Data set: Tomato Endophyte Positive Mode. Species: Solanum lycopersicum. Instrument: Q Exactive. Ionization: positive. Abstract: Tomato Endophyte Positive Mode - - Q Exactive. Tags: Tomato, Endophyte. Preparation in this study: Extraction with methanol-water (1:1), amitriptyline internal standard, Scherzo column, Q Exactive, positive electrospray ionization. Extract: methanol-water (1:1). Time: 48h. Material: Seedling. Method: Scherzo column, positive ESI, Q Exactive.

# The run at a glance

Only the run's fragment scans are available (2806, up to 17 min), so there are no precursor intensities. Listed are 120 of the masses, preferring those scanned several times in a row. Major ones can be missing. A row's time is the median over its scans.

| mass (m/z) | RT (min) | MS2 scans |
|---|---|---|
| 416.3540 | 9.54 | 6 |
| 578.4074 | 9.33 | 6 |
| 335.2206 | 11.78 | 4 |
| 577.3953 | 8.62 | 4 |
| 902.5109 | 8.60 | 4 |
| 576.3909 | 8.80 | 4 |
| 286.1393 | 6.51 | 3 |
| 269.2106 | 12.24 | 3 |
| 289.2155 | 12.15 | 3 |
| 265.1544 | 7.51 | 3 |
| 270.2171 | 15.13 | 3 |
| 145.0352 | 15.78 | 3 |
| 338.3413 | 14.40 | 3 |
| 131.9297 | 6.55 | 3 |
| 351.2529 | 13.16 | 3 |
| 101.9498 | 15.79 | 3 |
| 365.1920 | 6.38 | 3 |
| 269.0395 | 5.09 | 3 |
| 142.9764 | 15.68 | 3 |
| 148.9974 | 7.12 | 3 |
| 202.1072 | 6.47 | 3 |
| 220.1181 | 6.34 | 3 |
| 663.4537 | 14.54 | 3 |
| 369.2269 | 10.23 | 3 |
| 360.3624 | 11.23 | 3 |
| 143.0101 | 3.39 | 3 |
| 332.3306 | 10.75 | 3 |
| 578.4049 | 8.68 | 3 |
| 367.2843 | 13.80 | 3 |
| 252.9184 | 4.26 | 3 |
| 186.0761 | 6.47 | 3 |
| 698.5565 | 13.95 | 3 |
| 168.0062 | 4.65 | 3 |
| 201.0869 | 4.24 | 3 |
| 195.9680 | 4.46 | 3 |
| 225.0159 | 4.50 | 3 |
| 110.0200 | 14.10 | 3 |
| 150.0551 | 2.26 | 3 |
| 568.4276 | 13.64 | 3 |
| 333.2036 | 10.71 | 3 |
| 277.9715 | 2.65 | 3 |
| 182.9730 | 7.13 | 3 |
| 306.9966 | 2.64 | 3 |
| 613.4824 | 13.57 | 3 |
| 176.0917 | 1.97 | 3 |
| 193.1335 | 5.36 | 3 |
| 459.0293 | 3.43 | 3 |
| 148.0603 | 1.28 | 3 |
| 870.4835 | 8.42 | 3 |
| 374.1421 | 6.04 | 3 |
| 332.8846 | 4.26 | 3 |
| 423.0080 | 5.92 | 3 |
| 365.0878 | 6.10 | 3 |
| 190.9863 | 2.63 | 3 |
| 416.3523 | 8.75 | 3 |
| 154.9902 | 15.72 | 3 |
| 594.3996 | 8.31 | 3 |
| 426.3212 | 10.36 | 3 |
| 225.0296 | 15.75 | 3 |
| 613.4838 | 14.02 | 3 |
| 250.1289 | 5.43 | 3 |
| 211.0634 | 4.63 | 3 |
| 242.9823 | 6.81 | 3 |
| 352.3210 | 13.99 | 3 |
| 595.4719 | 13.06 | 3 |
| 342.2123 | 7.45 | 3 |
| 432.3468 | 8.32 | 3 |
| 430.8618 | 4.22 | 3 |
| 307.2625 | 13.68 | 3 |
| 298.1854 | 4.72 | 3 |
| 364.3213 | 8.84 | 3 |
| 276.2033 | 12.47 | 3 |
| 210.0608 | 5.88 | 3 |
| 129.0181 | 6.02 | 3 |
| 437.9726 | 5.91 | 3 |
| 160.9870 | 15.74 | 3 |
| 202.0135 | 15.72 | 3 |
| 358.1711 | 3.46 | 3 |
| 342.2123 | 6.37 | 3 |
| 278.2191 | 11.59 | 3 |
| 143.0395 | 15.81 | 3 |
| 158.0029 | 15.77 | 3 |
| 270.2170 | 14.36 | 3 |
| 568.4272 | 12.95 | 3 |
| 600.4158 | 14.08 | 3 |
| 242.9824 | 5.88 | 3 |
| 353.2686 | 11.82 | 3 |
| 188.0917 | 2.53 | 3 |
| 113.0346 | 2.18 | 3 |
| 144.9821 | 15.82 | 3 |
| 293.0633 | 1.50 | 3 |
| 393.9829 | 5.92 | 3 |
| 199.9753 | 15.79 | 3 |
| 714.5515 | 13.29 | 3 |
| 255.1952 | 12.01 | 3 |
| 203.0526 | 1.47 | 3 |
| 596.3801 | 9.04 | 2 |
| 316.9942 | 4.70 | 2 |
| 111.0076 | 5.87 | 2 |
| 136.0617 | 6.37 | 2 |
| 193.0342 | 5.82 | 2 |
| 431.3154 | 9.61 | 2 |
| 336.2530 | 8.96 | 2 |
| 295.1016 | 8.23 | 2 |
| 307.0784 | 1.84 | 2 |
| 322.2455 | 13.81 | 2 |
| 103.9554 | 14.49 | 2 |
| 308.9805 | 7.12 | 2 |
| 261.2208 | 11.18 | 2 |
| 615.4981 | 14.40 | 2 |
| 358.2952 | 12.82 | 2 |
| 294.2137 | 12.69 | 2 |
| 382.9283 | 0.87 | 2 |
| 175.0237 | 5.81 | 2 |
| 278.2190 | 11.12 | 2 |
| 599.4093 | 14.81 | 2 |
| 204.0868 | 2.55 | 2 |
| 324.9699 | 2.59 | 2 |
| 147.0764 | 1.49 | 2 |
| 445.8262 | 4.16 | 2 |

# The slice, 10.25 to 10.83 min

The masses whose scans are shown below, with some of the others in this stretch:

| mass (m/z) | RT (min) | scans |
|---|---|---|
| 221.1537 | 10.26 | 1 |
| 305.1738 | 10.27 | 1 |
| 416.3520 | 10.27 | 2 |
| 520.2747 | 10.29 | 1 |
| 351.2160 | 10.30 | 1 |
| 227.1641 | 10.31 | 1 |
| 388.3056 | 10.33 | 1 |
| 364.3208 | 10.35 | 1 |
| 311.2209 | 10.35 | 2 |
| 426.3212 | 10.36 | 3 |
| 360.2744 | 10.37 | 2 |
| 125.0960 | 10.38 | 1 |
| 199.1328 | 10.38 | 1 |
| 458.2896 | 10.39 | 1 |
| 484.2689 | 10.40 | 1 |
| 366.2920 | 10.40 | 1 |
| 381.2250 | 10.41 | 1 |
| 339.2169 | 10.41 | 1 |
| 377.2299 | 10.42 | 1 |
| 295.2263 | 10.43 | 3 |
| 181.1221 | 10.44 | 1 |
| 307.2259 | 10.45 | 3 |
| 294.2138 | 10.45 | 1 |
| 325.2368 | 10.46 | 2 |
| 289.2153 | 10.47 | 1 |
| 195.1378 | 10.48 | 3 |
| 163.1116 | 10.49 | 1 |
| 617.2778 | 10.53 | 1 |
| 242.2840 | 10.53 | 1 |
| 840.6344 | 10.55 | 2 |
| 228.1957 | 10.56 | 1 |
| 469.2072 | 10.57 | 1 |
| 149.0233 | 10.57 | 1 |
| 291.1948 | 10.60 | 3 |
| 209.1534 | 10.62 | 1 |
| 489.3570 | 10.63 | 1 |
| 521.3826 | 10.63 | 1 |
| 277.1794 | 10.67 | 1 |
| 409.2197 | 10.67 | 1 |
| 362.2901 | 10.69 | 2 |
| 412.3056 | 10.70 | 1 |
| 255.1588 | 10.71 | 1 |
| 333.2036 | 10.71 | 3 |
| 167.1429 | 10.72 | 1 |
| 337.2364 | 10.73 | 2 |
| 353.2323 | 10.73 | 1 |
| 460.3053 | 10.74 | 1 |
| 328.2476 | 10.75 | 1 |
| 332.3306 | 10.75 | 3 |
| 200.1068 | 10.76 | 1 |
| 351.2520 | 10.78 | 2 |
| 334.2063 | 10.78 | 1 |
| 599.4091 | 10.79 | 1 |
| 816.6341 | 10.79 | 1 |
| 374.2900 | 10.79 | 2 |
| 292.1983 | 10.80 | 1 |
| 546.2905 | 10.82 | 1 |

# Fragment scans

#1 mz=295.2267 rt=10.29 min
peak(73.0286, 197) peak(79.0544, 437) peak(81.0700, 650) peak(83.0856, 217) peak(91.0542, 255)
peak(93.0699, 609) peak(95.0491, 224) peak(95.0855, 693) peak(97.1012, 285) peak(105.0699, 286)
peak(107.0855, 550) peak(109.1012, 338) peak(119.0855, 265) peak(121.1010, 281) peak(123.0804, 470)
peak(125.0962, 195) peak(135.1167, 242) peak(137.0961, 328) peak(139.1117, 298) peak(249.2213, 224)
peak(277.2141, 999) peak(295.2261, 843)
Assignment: Precursor loses CH2O2 to 249.2213. Fragments: 107.0855 C8H11+, 95.0855 C7H11+, 93.0699 C7H9+, 81.0700 C6H9+. Composition C18H31O3+; not identified further.

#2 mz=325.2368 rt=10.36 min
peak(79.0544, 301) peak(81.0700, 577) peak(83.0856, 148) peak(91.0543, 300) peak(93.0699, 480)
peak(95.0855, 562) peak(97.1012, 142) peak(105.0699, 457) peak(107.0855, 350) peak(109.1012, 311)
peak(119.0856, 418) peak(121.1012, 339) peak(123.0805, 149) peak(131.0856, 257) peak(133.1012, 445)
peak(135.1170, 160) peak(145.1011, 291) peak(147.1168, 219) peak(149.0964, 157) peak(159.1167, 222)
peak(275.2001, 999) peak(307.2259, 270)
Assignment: Composition C19H33O4+; not identified further.

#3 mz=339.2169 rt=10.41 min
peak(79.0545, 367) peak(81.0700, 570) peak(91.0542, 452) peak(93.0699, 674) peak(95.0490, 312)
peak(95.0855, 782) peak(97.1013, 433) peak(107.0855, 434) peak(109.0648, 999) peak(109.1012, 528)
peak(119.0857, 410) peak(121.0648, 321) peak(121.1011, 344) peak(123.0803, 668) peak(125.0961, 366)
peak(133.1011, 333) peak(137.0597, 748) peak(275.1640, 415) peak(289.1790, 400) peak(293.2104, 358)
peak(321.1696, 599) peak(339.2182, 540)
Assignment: Peaks explained: 137.0597 C8H9O2+, 123.0803 C8H11O+, 109.0648 C7H9O+, 95.0855 C7H11+, 93.0699 C7H9+, 81.0700 C6H9+. C19H31O5+; most likely C19H30O5 as [M+H]+. No structure assigned.

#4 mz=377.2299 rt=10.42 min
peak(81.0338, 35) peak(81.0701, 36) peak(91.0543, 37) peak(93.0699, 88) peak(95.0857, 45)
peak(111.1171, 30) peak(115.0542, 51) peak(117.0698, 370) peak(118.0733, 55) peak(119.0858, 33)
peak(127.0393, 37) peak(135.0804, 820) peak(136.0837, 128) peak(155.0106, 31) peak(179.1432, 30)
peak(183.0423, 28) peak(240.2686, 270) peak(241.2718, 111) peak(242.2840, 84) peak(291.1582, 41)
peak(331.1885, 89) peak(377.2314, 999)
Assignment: Precursor loses C2H6O to 331.1885. Tentative composition C20H34NaO5+. Another ion of the same compound would help confirm this.

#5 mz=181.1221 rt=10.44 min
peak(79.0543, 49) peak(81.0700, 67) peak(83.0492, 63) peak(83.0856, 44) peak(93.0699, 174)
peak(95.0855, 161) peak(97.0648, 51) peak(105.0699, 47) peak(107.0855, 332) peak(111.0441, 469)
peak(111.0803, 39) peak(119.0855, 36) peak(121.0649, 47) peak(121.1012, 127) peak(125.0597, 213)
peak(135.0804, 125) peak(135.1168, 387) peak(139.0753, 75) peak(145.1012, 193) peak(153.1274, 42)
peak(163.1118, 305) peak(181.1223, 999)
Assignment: C11H17O2+; most likely C11H16O2 as [M+H]+. No structure assigned.

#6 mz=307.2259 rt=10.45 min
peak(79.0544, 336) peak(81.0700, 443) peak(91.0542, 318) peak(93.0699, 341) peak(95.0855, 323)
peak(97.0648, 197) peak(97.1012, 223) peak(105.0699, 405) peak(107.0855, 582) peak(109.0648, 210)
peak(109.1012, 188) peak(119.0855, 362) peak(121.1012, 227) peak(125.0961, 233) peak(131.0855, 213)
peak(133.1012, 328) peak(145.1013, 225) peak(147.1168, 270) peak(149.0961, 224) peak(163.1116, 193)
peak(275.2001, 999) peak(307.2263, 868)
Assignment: Fragment formulas: 275.2001 C18H27O2+, 107.0855 C8H11+, 81.0700 C6H9+. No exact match. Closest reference: FA 18:2;O3 ([M+H-2H2O]+ 293.2111), shifted by +14.0157 (+CH2). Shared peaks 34, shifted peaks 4. That gives C19H31O3+. Suggests one more CH2 (methylated form or homolog). The formula is firmer than the structure.

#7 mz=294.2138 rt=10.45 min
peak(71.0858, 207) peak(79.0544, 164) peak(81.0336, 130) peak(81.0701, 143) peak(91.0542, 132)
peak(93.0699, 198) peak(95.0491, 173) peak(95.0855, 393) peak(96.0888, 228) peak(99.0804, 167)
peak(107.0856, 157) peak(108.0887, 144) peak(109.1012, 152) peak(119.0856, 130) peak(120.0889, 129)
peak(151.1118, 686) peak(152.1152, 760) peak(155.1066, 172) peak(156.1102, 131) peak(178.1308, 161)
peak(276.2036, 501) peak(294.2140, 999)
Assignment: Precursor loses H2O to 276.2036. Composition C18H29O3+; not identified further. The selected precursor is its M+1 isotope peak.

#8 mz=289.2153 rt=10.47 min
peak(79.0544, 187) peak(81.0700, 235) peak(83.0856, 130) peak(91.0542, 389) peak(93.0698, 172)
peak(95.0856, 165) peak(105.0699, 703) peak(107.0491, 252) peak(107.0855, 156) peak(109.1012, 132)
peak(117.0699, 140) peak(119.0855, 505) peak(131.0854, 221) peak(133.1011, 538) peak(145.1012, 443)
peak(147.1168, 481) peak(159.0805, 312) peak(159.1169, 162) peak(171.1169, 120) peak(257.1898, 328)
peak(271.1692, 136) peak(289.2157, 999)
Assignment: Composition C19H29O2+; not identified further.

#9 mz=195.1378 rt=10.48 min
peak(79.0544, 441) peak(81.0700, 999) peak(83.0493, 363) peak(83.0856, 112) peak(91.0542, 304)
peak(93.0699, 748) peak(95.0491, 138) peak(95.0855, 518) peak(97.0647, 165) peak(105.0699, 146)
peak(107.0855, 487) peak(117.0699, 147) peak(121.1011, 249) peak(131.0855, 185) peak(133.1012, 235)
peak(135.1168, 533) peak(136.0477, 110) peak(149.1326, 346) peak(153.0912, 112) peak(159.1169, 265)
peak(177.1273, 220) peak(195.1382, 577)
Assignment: Fragments: 93.0699 C7H9+, 81.0700 C6H9+. Composition C12H19O2+; not identified further.

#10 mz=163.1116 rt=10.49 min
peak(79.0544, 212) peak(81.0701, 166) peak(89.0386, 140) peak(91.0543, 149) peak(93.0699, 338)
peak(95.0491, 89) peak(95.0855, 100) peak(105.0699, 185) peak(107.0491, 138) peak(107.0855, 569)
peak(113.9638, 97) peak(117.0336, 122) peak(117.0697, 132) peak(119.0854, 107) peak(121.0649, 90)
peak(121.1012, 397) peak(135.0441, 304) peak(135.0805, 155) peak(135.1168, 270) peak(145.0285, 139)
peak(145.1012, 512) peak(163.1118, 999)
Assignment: Composition C11H15O+; not identified further.

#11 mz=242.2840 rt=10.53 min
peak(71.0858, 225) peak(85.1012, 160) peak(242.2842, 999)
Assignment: Composition C16H36N+; not identified further. Class: Organonitrogen compounds.

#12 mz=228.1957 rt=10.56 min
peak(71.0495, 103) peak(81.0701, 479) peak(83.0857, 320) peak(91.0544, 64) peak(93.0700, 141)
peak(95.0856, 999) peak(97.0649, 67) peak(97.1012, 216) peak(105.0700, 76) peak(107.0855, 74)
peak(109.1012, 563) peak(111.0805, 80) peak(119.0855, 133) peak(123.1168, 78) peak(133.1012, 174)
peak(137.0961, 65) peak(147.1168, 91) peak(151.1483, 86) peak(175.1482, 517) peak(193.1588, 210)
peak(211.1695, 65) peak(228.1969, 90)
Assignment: Composition C13H26NO2+; not identified further. Class: Fatty Acyls.

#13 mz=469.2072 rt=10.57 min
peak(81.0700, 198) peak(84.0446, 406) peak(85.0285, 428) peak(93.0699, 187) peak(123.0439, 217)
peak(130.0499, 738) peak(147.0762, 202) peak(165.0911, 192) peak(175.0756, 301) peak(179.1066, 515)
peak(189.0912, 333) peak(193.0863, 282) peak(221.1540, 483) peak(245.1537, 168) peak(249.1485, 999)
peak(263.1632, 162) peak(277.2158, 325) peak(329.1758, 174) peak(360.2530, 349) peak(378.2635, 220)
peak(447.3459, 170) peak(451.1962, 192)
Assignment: Composition C23H33O10+; not identified further.

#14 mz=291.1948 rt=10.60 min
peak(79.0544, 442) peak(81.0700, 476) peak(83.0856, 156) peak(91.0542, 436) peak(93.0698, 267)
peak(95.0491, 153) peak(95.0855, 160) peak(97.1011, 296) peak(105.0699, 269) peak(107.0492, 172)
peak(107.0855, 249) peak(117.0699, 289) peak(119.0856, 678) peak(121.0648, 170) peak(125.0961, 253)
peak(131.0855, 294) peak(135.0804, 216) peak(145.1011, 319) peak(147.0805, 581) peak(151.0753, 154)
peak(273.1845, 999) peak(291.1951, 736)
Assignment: Composition C18H27O3+; not identified further.

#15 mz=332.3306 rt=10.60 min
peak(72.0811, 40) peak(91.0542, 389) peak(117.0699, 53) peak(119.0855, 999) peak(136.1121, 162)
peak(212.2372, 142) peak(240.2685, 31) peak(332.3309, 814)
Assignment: Fragment formulas: 136.1121 C9H14N+, 119.0855 C9H11+, 91.0542 C7H7+. Composition C23H42N+; not identified further. Class: Benzene and substituted derivatives.

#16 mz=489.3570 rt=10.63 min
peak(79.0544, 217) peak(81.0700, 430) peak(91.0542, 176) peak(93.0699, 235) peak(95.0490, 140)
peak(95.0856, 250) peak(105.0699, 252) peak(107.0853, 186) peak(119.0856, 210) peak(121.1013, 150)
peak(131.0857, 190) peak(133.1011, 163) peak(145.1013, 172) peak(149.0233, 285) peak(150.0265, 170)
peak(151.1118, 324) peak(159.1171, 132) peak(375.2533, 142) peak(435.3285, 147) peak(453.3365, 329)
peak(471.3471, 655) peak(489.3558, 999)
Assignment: Fragment formulas: 471.3471 C30H47O4+, 81.0700 C6H9+. Composition C30H49O5+; not identified further.

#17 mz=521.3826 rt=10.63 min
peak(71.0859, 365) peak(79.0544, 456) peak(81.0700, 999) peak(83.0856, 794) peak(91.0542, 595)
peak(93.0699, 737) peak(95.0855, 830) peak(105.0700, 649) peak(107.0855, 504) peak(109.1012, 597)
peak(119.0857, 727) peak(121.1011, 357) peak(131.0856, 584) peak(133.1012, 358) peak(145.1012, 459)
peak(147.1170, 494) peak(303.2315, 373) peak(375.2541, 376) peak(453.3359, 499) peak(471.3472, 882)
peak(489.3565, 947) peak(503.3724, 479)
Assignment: Assigned ions: 489.3565 C30H49O5+, 471.3472 C30H47O4+, 95.0855 C7H11+, 81.0700 C6H9+. C31H53O6+; most likely C31H52O6 as [M+H]+. No structure assigned.

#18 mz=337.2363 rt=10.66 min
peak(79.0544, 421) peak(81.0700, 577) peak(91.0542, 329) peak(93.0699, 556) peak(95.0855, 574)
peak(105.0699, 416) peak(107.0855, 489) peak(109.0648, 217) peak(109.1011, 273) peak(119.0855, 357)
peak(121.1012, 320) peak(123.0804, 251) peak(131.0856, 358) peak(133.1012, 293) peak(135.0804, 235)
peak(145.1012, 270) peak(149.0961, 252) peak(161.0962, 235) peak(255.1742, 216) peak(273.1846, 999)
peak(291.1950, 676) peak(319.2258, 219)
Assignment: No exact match. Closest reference: FA 18:3;O2 ([M+H-H2O]+ 293.2111), shifted by +44.0262 (+C2H4O). (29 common, 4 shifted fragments) Ion formula C20H33O4+. The link is tentative.

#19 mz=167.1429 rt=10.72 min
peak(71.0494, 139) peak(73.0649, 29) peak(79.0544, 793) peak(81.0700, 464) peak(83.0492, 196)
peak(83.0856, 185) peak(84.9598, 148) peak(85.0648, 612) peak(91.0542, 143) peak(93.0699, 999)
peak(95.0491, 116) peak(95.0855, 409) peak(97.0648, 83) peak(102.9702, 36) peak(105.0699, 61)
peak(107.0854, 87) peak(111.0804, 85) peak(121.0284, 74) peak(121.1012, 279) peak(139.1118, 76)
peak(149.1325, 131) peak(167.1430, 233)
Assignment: Fragment formulas: 93.0699 C7H9+, 79.0544 C6H7+. Composition C11H19O+; not identified further.

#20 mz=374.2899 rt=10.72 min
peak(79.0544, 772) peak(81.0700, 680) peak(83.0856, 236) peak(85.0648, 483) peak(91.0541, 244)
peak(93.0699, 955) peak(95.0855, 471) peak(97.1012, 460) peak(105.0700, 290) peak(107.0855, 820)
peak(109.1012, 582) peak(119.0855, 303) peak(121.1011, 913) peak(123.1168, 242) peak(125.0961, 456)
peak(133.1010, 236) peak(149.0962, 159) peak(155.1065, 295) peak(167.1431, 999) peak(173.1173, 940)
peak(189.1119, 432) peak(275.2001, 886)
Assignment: C20H40NO5+; most likely C20H36O5 as [M+NH4]+. No structure assigned.

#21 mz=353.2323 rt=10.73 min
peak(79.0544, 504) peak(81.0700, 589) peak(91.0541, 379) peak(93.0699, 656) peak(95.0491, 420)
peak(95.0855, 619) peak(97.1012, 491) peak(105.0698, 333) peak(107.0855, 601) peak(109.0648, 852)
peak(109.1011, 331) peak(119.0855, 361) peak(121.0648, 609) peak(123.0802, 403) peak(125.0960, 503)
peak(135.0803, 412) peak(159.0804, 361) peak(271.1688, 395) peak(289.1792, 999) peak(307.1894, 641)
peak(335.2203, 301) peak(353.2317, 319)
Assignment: Composition C20H33O5+; not identified further.

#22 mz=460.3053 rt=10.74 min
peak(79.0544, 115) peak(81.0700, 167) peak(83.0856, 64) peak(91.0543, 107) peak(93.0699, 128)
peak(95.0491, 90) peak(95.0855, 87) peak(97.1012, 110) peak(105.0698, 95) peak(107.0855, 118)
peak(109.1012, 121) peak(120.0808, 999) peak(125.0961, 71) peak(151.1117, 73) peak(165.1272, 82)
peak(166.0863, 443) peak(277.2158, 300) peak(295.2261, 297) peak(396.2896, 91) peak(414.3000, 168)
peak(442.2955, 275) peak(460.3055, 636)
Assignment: Peaks explained: 166.0863 C9H12NO2+, 120.0808 C8H10N+. C27H42NO5+; most likely C27H41NO5 as [M+H]+. No structure assigned. Class: Carboxylic acids and derivatives.

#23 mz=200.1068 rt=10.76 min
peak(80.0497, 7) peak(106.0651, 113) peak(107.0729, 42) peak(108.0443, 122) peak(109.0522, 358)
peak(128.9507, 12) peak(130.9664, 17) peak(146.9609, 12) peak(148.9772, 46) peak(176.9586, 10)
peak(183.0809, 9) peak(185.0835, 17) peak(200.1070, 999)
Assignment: Assigned product ions: 108.0443 C6H6NO+, 106.0651 C7H8N+. Tentatively 3-(4-methylanilino)phenol, Cc1ccc(Nc2cccc(O)c2)cc1 or a related isomer (C13H13NO, [M+H]+). Class: Benzene and substituted derivatives.

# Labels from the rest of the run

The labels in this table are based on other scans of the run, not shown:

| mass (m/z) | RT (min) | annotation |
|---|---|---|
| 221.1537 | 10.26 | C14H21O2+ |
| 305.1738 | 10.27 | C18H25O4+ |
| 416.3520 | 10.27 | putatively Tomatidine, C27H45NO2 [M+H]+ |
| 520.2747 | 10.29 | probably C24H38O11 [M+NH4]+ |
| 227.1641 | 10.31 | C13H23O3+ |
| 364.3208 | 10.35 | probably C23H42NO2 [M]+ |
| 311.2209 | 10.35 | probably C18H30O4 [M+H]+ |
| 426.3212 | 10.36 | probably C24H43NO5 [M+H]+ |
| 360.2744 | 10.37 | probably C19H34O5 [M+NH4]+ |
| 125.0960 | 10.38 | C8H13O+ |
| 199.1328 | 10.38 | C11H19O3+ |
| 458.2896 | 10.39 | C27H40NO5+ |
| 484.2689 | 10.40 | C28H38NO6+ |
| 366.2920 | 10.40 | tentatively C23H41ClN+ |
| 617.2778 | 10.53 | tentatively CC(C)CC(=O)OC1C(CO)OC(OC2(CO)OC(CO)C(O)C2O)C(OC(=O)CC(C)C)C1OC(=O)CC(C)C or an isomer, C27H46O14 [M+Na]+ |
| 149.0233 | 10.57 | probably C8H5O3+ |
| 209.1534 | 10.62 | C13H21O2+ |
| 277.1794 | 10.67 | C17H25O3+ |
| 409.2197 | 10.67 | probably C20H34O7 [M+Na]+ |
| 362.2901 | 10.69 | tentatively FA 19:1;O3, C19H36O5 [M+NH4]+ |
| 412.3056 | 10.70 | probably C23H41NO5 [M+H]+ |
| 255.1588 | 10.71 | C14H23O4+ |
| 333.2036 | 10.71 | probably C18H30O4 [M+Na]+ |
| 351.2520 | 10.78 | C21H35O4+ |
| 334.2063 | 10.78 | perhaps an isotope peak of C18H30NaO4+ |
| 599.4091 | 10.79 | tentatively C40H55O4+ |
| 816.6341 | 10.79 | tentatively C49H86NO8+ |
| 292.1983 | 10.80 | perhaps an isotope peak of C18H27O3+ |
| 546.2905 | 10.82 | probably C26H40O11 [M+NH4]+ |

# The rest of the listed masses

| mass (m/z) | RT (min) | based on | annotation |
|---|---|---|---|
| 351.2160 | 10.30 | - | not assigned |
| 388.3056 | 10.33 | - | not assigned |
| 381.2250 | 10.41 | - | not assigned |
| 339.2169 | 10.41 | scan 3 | probably C19H30O5 [M+H]+ |
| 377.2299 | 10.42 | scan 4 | tentatively C20H34NaO5+ |
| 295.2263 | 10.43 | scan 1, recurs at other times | C18H31O3+ (perhaps background, or a peak's tail) |
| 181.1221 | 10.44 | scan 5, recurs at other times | probably C11H16O2 [M+H]+ (perhaps background, or a peak's tail) |
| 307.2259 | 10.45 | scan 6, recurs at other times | C19H31O3+ (perhaps background, or a peak's tail) |
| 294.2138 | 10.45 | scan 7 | perhaps an isotope peak of C18H29O3+ |
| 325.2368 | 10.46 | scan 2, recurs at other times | C19H33O4+ (perhaps background, or a peak's tail) |
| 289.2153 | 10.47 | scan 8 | C19H29O2+ |
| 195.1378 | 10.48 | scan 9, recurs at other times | C12H19O2+ (perhaps background, or a peak's tail) |
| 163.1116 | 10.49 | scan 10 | C11H15O+ |
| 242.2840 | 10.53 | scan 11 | C16H36N+ |
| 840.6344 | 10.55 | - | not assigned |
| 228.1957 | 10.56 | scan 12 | C13H26NO2+ |
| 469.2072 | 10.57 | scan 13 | C23H33O10+ |
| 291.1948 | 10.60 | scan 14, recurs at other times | C18H27O3+ (perhaps background, or a peak's tail) |
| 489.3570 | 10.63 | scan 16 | C30H49O5+ |
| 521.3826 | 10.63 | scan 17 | probably C31H52O6 [M+H]+ |
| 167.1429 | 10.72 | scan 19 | C11H19O+ |
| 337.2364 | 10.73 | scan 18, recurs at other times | C20H33O4+ (perhaps background, or a peak's tail) |
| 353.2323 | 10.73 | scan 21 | C20H33O5+ |
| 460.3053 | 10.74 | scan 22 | probably C27H41NO5 [M+H]+ |
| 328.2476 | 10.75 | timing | probably [M+NH4]+ of the molecule that gives 333.2036 (C18H30O4) |
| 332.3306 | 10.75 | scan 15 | C23H42N+ |
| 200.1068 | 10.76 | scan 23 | tentatively 3-(4-methylanilino)phenol or an isomer, C13H13NO [M+H]+ |
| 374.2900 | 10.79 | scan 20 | probably C20H36O5 [M+NH4]+ |

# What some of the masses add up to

- At 10.71 min, 2 masses probably come from one molecule, C18H30O4: 333.2036 [M+Na]+ and 328.2476 [M+NH4]+.